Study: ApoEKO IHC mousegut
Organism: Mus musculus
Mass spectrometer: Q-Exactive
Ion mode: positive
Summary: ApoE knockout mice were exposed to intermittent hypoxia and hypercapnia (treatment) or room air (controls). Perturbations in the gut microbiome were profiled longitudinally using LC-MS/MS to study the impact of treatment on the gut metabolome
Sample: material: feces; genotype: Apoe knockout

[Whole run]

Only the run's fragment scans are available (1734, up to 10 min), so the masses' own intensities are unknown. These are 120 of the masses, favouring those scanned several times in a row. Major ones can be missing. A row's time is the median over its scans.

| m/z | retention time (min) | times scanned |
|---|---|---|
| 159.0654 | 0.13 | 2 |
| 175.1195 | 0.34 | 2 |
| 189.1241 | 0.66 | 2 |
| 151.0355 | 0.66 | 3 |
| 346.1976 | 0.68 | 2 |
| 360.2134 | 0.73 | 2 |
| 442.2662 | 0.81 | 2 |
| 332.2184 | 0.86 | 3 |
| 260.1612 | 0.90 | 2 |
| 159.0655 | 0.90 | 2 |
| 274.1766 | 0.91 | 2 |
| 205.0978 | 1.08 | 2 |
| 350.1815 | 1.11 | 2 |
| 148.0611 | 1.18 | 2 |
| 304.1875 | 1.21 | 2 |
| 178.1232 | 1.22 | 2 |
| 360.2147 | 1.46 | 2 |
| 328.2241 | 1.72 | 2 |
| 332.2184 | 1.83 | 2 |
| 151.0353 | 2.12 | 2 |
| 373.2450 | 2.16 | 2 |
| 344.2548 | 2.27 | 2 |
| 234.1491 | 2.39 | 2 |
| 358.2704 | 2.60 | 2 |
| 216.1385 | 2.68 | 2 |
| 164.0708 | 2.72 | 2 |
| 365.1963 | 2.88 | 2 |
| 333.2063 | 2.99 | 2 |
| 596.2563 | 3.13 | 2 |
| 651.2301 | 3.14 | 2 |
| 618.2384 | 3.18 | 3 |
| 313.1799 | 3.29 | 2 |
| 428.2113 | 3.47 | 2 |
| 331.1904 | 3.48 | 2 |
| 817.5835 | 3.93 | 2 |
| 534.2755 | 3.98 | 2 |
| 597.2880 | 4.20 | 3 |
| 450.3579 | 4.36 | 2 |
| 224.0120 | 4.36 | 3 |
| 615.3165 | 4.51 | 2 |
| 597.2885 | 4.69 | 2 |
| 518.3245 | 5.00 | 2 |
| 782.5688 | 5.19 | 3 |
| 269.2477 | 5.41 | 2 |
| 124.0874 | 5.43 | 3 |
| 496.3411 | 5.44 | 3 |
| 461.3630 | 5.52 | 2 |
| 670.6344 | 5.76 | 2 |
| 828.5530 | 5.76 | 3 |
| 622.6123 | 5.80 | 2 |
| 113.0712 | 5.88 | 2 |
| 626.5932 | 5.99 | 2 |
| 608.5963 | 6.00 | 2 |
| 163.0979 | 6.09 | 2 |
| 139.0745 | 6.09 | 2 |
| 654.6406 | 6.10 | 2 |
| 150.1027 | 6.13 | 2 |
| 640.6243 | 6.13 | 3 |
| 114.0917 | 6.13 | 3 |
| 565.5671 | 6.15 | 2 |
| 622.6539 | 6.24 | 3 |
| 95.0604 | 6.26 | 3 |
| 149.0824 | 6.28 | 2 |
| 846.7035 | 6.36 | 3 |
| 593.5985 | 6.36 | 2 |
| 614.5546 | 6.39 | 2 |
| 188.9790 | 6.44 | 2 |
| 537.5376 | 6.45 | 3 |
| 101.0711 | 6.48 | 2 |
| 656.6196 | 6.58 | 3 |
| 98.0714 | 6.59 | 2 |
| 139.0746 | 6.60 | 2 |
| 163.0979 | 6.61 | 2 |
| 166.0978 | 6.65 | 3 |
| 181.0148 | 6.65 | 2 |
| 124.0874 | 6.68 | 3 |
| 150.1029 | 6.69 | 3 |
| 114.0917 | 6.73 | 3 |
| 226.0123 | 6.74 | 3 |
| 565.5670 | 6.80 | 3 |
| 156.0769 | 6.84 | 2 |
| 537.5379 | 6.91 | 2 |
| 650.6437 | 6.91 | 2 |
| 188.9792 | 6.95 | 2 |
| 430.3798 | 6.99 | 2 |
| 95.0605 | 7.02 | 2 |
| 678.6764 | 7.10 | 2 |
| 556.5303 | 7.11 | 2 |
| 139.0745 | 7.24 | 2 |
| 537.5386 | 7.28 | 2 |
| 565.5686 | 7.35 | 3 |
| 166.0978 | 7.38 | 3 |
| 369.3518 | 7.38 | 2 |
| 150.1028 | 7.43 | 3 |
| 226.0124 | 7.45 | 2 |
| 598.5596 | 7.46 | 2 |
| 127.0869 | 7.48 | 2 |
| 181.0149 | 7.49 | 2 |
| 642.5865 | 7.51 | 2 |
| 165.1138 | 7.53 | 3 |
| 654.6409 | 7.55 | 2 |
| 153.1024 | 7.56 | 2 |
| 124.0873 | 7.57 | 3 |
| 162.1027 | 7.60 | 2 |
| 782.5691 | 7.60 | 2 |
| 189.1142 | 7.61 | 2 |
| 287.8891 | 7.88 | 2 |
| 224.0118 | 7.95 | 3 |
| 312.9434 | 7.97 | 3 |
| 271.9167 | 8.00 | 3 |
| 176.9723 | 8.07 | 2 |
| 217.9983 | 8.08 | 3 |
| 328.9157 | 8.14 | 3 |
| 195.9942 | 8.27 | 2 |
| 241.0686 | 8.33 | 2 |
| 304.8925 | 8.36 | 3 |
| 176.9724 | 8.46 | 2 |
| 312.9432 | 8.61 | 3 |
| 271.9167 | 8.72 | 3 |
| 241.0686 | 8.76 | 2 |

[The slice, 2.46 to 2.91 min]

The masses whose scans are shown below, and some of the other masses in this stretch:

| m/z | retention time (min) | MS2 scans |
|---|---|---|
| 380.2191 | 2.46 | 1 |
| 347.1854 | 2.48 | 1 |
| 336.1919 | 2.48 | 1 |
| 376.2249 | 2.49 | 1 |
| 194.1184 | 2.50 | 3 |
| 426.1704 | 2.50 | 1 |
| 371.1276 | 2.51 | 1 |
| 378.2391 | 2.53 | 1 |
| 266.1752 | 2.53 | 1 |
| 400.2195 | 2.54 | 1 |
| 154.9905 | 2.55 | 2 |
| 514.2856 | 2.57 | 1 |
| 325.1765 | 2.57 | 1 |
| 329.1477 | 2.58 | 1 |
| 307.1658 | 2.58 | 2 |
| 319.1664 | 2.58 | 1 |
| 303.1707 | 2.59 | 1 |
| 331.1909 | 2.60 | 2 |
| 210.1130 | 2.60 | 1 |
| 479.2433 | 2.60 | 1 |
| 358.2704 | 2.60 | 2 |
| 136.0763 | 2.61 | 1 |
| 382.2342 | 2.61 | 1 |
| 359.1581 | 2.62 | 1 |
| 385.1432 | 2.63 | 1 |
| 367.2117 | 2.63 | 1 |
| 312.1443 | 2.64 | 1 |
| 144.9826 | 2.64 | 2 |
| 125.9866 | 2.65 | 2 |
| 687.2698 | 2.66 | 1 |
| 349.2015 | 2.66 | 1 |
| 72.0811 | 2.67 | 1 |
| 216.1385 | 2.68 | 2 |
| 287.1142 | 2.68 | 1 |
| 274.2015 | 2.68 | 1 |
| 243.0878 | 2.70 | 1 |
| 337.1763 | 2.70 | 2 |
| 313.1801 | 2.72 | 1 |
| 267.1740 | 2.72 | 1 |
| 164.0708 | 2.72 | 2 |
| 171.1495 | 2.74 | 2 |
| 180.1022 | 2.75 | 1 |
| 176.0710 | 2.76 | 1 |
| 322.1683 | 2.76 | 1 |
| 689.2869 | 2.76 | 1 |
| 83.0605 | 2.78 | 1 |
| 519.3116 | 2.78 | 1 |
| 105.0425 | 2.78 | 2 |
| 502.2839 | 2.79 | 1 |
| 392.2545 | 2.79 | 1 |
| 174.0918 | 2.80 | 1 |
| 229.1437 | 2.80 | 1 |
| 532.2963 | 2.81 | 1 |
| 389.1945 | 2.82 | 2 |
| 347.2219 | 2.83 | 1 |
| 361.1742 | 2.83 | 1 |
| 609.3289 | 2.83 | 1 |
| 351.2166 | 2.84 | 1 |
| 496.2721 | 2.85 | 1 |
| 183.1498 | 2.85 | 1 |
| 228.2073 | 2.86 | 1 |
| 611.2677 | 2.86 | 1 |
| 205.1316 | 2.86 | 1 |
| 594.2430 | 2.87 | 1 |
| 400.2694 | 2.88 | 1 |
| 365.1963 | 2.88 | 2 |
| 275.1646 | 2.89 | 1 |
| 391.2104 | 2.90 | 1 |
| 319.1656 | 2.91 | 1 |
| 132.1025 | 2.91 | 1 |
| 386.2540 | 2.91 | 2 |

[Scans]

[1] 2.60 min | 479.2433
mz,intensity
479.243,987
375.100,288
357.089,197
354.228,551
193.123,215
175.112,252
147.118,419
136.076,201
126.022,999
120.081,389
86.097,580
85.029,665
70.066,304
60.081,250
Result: Fragments with one fitting formula: 147.118 C11H15+, 136.076 C8H10NO+, 120.081 C8H10N+, 86.097 C5H12N+, 85.029 C4H5O2+, 70.066 C4H8N+, 60.081 C3H10N+. Possible markers: 136.076 (tyrosine immonium), 120.081 (phenylalanine immonium), 86.097 (leucine or isoleucine immonium).

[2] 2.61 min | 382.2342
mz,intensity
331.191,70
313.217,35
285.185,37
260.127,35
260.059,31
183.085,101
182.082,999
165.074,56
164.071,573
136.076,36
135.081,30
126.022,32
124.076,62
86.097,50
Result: Ranked ion formulas (unconfirmed): C19H32N3O5+ 0.50. The first would be C19H31N3O5 as [M+H]+. If C19H32N3O5+: assigned ions: 182.082 C9H12NO3+, 164.071 C9H10NO2+, 124.076 C7H10NO+, 86.097 C5H12N+.

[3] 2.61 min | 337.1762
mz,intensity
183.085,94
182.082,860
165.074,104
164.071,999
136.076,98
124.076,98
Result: Ion C17H25N2O5+, likely [M+H]+ of C17H24N2O5; structure open. This scan alone may not settle the call. (p = 0.80).
Assigned peaks: 124.076 = C7H10NO+; 136.076 = C8H10NO+; 164.071 = C9H10NO2+; 182.082 = C9H12NO3+

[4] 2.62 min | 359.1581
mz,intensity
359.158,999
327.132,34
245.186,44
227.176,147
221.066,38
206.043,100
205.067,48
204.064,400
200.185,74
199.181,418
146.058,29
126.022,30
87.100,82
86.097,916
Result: Ion C17H24N2NaO5+, likely [M+Na]+ of C17H24N2O5; structure open. (p = 0.79).
Assigned peaks: 86.097 = C5H12N+; 204.064 = C9H11NNaO3+; 206.043 = C8H9NNaO4+; 359.158 = C17H24N2NaO5+ precursor

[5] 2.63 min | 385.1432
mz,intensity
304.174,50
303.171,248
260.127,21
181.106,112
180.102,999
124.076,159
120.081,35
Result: Ranked ion formulas (unconfirmed): C17H25N2O6S+ 0.68. The first would be C17H24N2O6S as [M+H]+. If C17H25N2O6S+: fragment formulas: 303.171 C17H23N2O3+, 180.102 C10H14NO2+, 124.076 C7H10NO+.

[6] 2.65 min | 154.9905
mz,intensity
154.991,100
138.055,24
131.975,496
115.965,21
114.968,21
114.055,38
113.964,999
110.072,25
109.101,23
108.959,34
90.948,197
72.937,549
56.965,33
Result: Reads as inorganic or metal-containing ion. (p = 0.80)

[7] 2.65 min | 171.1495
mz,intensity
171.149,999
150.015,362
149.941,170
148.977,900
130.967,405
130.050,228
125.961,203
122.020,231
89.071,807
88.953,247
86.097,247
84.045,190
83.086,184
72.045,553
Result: Composition C9H19N2O+; not identified further. Much of the strong signal is not assigned to this ion.

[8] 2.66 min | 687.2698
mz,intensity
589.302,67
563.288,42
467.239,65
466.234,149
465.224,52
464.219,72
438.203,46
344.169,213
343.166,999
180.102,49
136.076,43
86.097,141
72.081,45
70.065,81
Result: Ranked ion formulas (unconfirmed): C33H43N4O10S+ 0.09. Fragments with one fitting formula: 86.097 C5H12N+, 70.065 C4H8N+.

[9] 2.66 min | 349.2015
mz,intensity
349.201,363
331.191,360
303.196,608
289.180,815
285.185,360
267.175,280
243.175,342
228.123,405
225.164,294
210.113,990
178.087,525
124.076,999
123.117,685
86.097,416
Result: Precursor loses H2O to 331.191, CH2O2 to 303.196, C2H4O2 to 289.180, CH2O2 + H2O to 285.185. Fragments with one fitting formula: 124.076 C7H10NO+, 123.117 C9H15+, 86.097 C5H12N+. Possible markers: 86.097 (leucine or isoleucine immonium).

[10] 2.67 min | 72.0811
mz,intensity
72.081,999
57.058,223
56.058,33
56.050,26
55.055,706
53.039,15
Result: Ion formula probably C4H10N+. May be an in-source fragment. (p = 0.87).
Assigned peaks: 55.055 = C4H7+ loss of NH3; 72.081 = C4H10N+ precursor

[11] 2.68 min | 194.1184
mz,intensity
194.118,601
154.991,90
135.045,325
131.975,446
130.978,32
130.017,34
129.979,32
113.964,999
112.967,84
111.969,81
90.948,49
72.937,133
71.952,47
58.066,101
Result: Ion formula probably C11H16NO2+. This scan alone may not settle the call. Much of the strong signal is not assigned to this ion.

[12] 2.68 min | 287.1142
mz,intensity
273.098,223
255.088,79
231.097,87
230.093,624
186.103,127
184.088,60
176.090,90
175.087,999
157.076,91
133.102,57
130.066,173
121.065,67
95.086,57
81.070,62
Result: Ion formula probably C14H15N4O3+. (p = 0.88).
Assigned peaks: 81.070 = C6H9+; 95.086 = C7H11+; 121.065 = C8H9O+; 130.066 = C9H8N+; 133.102 = C10H13+; 157.076 = C10H9N2+; 175.087 = C10H11N2O+; 184.088 = C11H10N3+; 186.103 = C11H12N3+; 230.093 = C12H12N3O2+ loss of C2H3NO; 255.088 = C13H11N4O2+ loss of CH4O; 273.098 = C13H13N4O3+ loss of CH2

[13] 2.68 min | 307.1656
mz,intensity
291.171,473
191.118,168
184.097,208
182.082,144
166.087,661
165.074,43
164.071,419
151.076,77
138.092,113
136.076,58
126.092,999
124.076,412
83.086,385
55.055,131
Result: Ion formula probably C16H23N2O4+. The call may need more than this one scan. (p = 0.61).
Assigned peaks: 55.055 = C4H7+; 83.086 = C6H11+; 124.076 = C7H10NO+; 126.092 = C7H12NO+; 136.076 = C8H10NO+; 138.092 = C8H12NO+; 151.076 = C9H11O2+; 164.071 = C9H10NO2+; 166.087 = C9H12NO2+; 182.082 = C9H12NO3+; 184.097 = C9H14NO3+; 191.118 = C11H15N2O+

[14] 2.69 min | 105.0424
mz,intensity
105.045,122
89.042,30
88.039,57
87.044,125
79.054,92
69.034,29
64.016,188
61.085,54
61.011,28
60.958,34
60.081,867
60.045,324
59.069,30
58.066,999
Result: Composition C4H6N2Na+; not identified further. Another ion of the same compound would help confirm this.

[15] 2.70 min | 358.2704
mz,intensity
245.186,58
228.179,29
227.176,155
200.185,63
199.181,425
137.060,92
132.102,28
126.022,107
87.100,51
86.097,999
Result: Ion C18H36N3O4+, likely [M+H]+ of C18H35N3O4; structure open. (p = 0.97).
Candidates for C18H35N3O4 [M+H]+, with the chance of each: 15% Leu-leu-leu, CC(C)CC(N)C(=O)NC(CC(C)C)C(=O)NC(CC(C)C)C(=O)O; 4% Ile-Ile-Ile, CCC(C)C(N)C(=O)NC(C(=O)NC(C(=O)O)C(C)CC)C(C)CC; 81% not listed
Assigned peaks: 86.097 = C5H12N+; 137.060 = C8H9O2+; 199.181 = C11H23N2O+; 227.176 = C12H23N2O2+; 245.186 = C12H25N2O3+

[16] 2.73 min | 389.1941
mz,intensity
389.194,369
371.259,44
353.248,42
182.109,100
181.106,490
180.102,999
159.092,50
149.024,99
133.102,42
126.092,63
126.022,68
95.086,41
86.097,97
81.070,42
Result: Composition C20H30NaO6+; not identified further. Another ion of the same compound would help confirm this. Much of the strong signal is not assigned to this ion.

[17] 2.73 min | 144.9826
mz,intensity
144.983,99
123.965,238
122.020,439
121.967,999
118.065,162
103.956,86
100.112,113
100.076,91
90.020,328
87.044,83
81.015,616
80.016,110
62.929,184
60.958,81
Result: Reads as inorganic or metal-containing ion. This scan alone may not settle the call. (p = 0.78)

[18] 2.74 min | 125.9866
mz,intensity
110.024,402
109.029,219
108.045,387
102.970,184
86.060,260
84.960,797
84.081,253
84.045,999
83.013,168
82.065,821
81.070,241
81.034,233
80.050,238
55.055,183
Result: Not annotated.

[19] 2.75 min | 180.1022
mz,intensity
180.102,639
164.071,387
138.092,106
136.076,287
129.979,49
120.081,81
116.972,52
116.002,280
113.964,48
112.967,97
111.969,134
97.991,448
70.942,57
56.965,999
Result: Ion formula probably C10H14NO2+. Much of the strong signal is not assigned to this ion.

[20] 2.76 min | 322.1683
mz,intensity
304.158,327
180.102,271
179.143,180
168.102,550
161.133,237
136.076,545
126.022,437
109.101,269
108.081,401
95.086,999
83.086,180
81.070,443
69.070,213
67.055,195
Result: Ranked ion formulas (unconfirmed): C14H28NO5S+ 0.57; C16H25N3O2P+ 0.10. The first would be C14H27NO5S as [M+H]+. If C14H28NO5S+: fragments: 304.158 C14H26NO4S+, 179.143 C12H19O+, 168.102 C9H14NO2+, 161.133 C12H17+, 136.076 C8H10NO+, 126.022 C2H8NO3S+, 109.101 C8H13+, 108.081 C7H10N+, 95.086 C7H11+, 83.086 C6H11+, 81.070 C6H9+, 69.070 C5H9+, 67.055 C5H7+. Precursor loses H2O to 304.158.

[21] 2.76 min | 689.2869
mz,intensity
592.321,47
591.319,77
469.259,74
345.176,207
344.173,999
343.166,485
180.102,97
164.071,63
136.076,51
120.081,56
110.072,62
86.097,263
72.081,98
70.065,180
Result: Fragments with one fitting formula: 136.076 C8H10NO+, 120.081 C8H10N+, 110.072 C5H8N3+, 86.097 C5H12N+, 72.081 C4H10N+, 70.065 C4H8N+. Possible markers: 70.065 (proline immonium).

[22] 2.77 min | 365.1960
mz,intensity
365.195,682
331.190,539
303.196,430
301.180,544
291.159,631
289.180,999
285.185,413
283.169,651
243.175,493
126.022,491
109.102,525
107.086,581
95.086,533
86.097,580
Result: Precursor loses CH2O2 + H2O to 301.180. Fragments with one fitting formula: 109.102 C8H13+, 107.086 C8H11+, 95.086 C7H11+, 86.097 C5H12N+. Possible markers: 86.097 (leucine or isoleucine immonium).

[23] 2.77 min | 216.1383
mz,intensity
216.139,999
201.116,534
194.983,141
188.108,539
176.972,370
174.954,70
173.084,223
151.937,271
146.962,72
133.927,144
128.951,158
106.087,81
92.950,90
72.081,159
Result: Ion C14H18NO+, likely [M+H]+ of C14H17NO; structure open. (p = 0.87).
Assigned peaks: 72.081 = C4H10N+; 173.084 = C11H11NO+•; 188.108 = C12H14NO+ loss of C2H4; 201.116 = C13H15NO+•; 216.139 = C14H18NO+ precursor

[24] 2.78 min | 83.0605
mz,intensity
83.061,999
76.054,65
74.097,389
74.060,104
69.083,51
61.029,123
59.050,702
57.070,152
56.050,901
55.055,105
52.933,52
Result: Tentatively Fomepizole, Cc1cn[nH]c1 (C4H6N2, [M+H]+).

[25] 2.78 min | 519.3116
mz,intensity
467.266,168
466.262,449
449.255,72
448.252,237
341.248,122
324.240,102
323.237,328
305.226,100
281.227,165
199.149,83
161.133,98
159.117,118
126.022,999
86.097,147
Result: Ion C25H47N2O7S+, likely [M+NH4]+ of C25H43NO7S; structure open. (p = 0.75). Class: Steroids and steroid derivatives.
Candidates for C25H43NO7S [M+NH4]+, with the chance of each: 10% CC(CC(=O)NCCS(=O)(=O)O)C1CCC2C3C(O)C(O)C4CC(O)CCC4(C)C3CCC12C (in silico); 8% CC(CC(=O)NCCS(=O)(=O)O)C1CCC2C3C(O)CC4CC(O)CCC4(C)C3CC(O)C12C; 82% not listed
Assigned peaks: 86.097 = C5H12N+; 126.022 = C2H8NO3S+; 159.117 = C12H15+; 161.133 = C12H17+; 199.149 = C15H19+; 281.227 = C21H29+; 341.248 = C23H33O2+; 448.252 = C25H38NO4S+; 466.262 = C25H40NO5S+ loss of 2 H2O + NH3

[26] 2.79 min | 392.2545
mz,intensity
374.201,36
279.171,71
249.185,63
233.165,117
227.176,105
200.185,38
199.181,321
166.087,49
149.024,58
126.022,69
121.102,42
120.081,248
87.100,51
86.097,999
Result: Tentatively Leu-Leu-Phe, CC(C)CC(N)C(=O)NC(CC(C)C)C(=O)NC(Cc1ccccc1)C(=O)O or a related isomer (C21H33N3O4, [M+H]+). (p = 0.52). Class: Polypeptides.
Candidates for C21H33N3O4 [M+H]+, with the chance of each: 21% Leu-Leu-Phe, CC(C)CC(N)C(=O)NC(CC(C)C)C(=O)NC(Cc1ccccc1)C(=O)O; 5% Ile-Leu-Phe, CCC(C)C(N)C(=O)NC(CC(C)C)C(=O)NC(Cc1ccccc1)C(=O)O; 5% Leu-Ile-Phe, CCC(C)C(NC(=O)C(N)CC(C)C)C(=O)NC(Cc1ccccc1)C(=O)O; 4% Ile-Ile-Phe, CCC(C)C(N)C(=O)NC(C(=O)NC(Cc1ccccc1)C(=O)O)C(C)CC; 65% not listed
Assigned peaks: 86.097 = C5H12N+; 120.081 = C8H10N+; 121.102 = C9H13+; 149.024 = C8H5O3+; 166.087 = C9H12NO2+; 199.181 = C11H23N2O+; 227.176 = C12H23N2O2+; 233.165 = C14H21N2O+; 249.185 = C16H25O2+; 279.171 = C15H23N2O3+

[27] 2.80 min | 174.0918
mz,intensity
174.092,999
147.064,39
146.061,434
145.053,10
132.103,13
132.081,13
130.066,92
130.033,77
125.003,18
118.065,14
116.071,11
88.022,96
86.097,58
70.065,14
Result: Ion formula probably C11H12NO+. The call may need more than this one scan. (p = 0.83).
Assigned peaks: 130.066 = C9H8N+ loss of C2H4O; 146.061 = C9H8NO+ loss of C2H4; 174.092 = C11H12NO+ precursor

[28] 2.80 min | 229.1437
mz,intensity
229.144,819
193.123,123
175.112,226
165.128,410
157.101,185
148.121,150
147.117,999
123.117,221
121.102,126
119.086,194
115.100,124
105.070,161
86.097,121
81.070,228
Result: Precursor loses 2 H2O to 193.123, 3 H2O to 175.112, CH2O2 + H2O to 165.128. Fragments with one fitting formula: 165.128 C11H17O+, 123.117 C9H15+, 121.102 C9H13+, 86.097 C5H12N+, 81.070 C6H9+.

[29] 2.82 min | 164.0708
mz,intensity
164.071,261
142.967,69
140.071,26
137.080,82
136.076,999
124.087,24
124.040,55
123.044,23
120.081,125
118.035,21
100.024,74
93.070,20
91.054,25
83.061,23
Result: Tentatively Tyrosine, NC(Cc1ccc(O)cc1)C(=O)O (C9H11NO3, [M+H-H2O]+). (p = 0.66).
Candidates for C9H11NO3 [M+H-H2O]+, with the chance of each: 66% Tyrosine, NC(Cc1ccc(O)cc1)C(=O)O; 34% not listed
Assigned peaks: 120.081 = C8H10N+ loss of CO2; 124.040 = C6H6NO2+ loss of C3H4; 136.076 = C8H10NO+ loss of CO; 164.071 = C9H10NO2+ precursor

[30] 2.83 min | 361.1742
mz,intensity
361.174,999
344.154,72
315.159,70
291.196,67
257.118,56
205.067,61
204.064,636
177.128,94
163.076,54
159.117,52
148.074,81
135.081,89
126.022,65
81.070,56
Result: Fragments with one fitting formula: 159.117 C12H15+, 135.081 C9H11O+, 81.070 C6H9+.

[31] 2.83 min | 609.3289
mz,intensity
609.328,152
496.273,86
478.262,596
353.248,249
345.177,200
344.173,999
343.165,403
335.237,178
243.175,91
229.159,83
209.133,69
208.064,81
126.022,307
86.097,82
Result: Ion formula probably C33H45N4O7+. The call may need more than this one scan. (p = 0.54).
Assigned peaks: 86.097 = C5H12N+; 209.133 = C16H17+; 229.159 = C16H21O+; 243.175 = C17H23O+; 335.237 = C24H31O+; 343.165 = C19H23N2O4+; 344.173 = C19H24N2O4+•; 353.248 = C24H33O2+; 478.262 = C32H34N2O2+•; 609.328 = C33H45N4O7+ precursor

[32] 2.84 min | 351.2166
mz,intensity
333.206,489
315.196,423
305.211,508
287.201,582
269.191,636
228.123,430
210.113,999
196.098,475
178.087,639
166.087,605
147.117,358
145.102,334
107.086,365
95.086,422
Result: Precursor loses H2O to 333.206, 2 H2O to 315.196, CH2O2 to 305.211, CH2O2 + H2O to 287.201. Fragments with one fitting formula: 147.117 C11H15+, 145.102 C11H13+, 107.086 C8H11+, 95.086 C7H11+.

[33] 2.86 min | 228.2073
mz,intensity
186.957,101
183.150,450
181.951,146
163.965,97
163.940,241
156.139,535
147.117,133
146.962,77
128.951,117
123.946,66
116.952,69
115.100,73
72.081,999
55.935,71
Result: Ion formula probably C12H26N3O+. (p = 0.58).
Assigned peaks: 72.081 = C4H10N+; 156.139 = C9H18NO+ loss of C3H8N2; 183.150 = C10H19N2O+ loss of C2H7N

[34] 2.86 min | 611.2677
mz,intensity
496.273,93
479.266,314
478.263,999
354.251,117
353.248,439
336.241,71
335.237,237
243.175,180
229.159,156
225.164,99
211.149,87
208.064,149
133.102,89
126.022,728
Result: Ion C26H47N2O10S2+, likely [M+NH4]+ of C26H43NO10S2; structure open. (p = 0.96). Class: Steroids and steroid derivatives.
Candidates for C26H43NO10S2 [M+NH4]+, with the chance of each: 10% Taurocholenate sulfate, CC(C=CC(=O)NCCS(=O)(=O)O)C1CCC2C3C(O)CC4CC(OS(=O)(=O)O)CCC4(C)C3CC(O)C12C; 7% CC(CCC(=O)NCCS(=O)(=O)O)C1CCC2C3C(OS(=O)(=O)O)CC4CC(=O)CCC4(C)C3CC(O)C12C (in silico); 4% CC(CCC(=O)NCCS(=O)(=O)O)C1CCC2C3C(O)CC4CC(=O)CCC4(C)C3CC(OS(=O)(=O)O)C12C (in silico); 79% not listed
Assigned peaks: 126.022 = C2H8NO3S+; 133.102 = C10H13+; 208.064 = C7H14NO4S+; 211.149 = C16H19+; 225.164 = C17H21+; 229.159 = C16H21O+; 243.175 = C17H23O+

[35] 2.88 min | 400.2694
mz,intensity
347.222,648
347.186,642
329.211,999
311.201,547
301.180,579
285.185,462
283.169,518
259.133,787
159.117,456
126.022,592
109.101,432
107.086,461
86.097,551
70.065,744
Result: Ion formula probably C21H38NO6+. (p = 0.89).
Assigned peaks: 107.086 = C8H11+; 109.101 = C8H13+; 159.117 = C12H15+; 283.169 = C19H23O2+; 285.185 = C19H25O2+; 301.180 = C19H25O3+; 311.201 = C21H27O2+; 329.211 = C21H29O3+; 347.222 = C21H31O4+ loss of 2 H2O + NH3

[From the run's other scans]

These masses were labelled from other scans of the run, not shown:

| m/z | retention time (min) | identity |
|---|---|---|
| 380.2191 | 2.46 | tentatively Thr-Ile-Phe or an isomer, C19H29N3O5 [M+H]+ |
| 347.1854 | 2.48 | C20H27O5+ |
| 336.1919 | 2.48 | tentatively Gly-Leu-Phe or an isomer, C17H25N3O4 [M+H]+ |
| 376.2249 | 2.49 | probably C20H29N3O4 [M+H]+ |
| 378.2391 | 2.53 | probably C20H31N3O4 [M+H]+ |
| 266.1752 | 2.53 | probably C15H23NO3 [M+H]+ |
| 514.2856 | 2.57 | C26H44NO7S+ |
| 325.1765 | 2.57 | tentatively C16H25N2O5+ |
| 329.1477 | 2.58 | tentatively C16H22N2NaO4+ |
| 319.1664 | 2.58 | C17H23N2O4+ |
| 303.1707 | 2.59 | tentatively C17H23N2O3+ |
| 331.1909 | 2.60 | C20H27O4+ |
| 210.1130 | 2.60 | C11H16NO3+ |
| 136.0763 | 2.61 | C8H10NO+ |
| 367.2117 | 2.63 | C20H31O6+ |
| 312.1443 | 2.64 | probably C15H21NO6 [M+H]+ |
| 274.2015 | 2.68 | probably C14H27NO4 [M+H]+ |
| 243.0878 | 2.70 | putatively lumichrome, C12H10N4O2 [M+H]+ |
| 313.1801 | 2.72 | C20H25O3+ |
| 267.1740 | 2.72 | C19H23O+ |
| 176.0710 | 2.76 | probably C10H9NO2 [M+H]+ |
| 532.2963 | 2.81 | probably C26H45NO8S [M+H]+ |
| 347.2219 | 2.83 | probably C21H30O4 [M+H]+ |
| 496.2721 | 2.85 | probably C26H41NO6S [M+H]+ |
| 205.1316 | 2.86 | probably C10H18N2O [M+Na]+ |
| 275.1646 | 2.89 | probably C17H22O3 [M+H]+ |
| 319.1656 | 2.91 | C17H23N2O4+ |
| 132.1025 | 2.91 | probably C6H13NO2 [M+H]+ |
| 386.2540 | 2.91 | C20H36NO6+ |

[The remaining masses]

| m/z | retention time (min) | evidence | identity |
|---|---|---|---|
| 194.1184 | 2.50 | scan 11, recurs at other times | tentatively C11H16NO2+ (the spectrum may be mixed) (perhaps background, or a peak's tail) |
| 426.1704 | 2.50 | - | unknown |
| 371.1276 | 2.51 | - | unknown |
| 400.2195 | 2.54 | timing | probably [M+Na]+ of the molecule that gives 378.2391 (C20H31N3O4) |
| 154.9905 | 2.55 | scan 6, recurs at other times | probably an inorganic or metal-containing ion (perhaps background, or a peak's tail) |
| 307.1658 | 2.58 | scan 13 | tentatively C16H23N2O4+ |
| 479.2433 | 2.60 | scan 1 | unknown |
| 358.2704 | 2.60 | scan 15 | probably C18H35N3O4 [M+H]+ |
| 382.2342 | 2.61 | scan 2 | unknown |
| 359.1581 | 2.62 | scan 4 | probably C17H24N2O5 [M+Na]+ |
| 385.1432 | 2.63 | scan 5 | unknown |
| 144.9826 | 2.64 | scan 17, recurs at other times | probably an inorganic or metal-containing ion (perhaps background, or a peak's tail) |
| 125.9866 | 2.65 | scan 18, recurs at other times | unknown (perhaps background, or a peak's tail) |
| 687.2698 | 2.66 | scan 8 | unknown |
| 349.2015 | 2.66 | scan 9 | unknown |
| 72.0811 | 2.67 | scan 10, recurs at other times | tentatively C4H10N+ (perhaps background, or a peak's tail) |
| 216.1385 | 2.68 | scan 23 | probably C14H17NO [M+H]+ |
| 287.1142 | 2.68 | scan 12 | tentatively C14H15N4O3+ |
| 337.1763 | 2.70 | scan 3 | probably C17H24N2O5 [M+H]+ |
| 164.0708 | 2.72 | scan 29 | tentatively Tyrosine, C9H11NO3 [M+H-H2O]+ |
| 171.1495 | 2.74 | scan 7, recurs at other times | probably C9H19N2O+ (the spectrum may be mixed) (perhaps background, or a peak's tail) |
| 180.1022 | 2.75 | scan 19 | tentatively C10H14NO2+ (the spectrum may be mixed) |
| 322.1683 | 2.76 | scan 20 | unknown |
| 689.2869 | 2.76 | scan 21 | unknown |
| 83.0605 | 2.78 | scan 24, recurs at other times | tentatively Fomepizole, C4H6N2 [M+H]+ (perhaps background, or a peak's tail) |
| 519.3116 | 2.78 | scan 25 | probably C25H43NO7S [M+NH4]+ |
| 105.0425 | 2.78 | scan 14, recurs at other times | probably C4H6N2Na+ (perhaps background, or a peak's tail) |
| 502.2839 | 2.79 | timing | probably [M+H]+ of the molecule that gives 519.3116 (C25H43NO7S) |
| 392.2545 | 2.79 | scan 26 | tentatively Leu-Leu-Phe or an isomer, C21H33N3O4 [M+H]+ |
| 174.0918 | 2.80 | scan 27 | tentatively C11H12NO+ |
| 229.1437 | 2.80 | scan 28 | unknown |
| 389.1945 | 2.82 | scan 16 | probably C20H30NaO6+ (the spectrum may be mixed) |
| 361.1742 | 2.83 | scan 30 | unknown |
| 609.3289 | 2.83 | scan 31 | tentatively C33H45N4O7+ |
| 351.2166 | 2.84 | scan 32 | unknown |
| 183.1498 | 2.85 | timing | probably [M+H]+ of the molecule that gives 205.1316 (C10H18N2O) |
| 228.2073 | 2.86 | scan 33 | tentatively C12H26N3O+ |
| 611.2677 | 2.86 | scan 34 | probably C26H43NO10S2 [M+NH4]+ |
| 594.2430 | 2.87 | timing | probably [M+H]+ of the molecule that gives 611.2677 (C26H43NO10S2) |
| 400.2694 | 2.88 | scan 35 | tentatively C21H38NO6+ |
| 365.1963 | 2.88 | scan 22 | unknown |
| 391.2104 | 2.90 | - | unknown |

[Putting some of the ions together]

- At 2.53 min, 2 masses probably come from one molecule, C20H31N3O4: 378.2391 [M+H]+ and 400.2195 [M+Na]+.
- At 2.78 min, 2 masses probably come from one molecule, C25H43NO7S: 519.3116 [M+NH4]+ and 502.2839 [M+H]+.
- At 2.86 min, 2 masses probably come from one molecule, C26H43NO10S2: 611.2677 [M+NH4]+ and 594.2430 [M+H]+.
- At 2.86 min, 2 masses probably come from one molecule, C10H18N2O: 205.1316 [M+Na]+ and 183.1498 [M+H]+.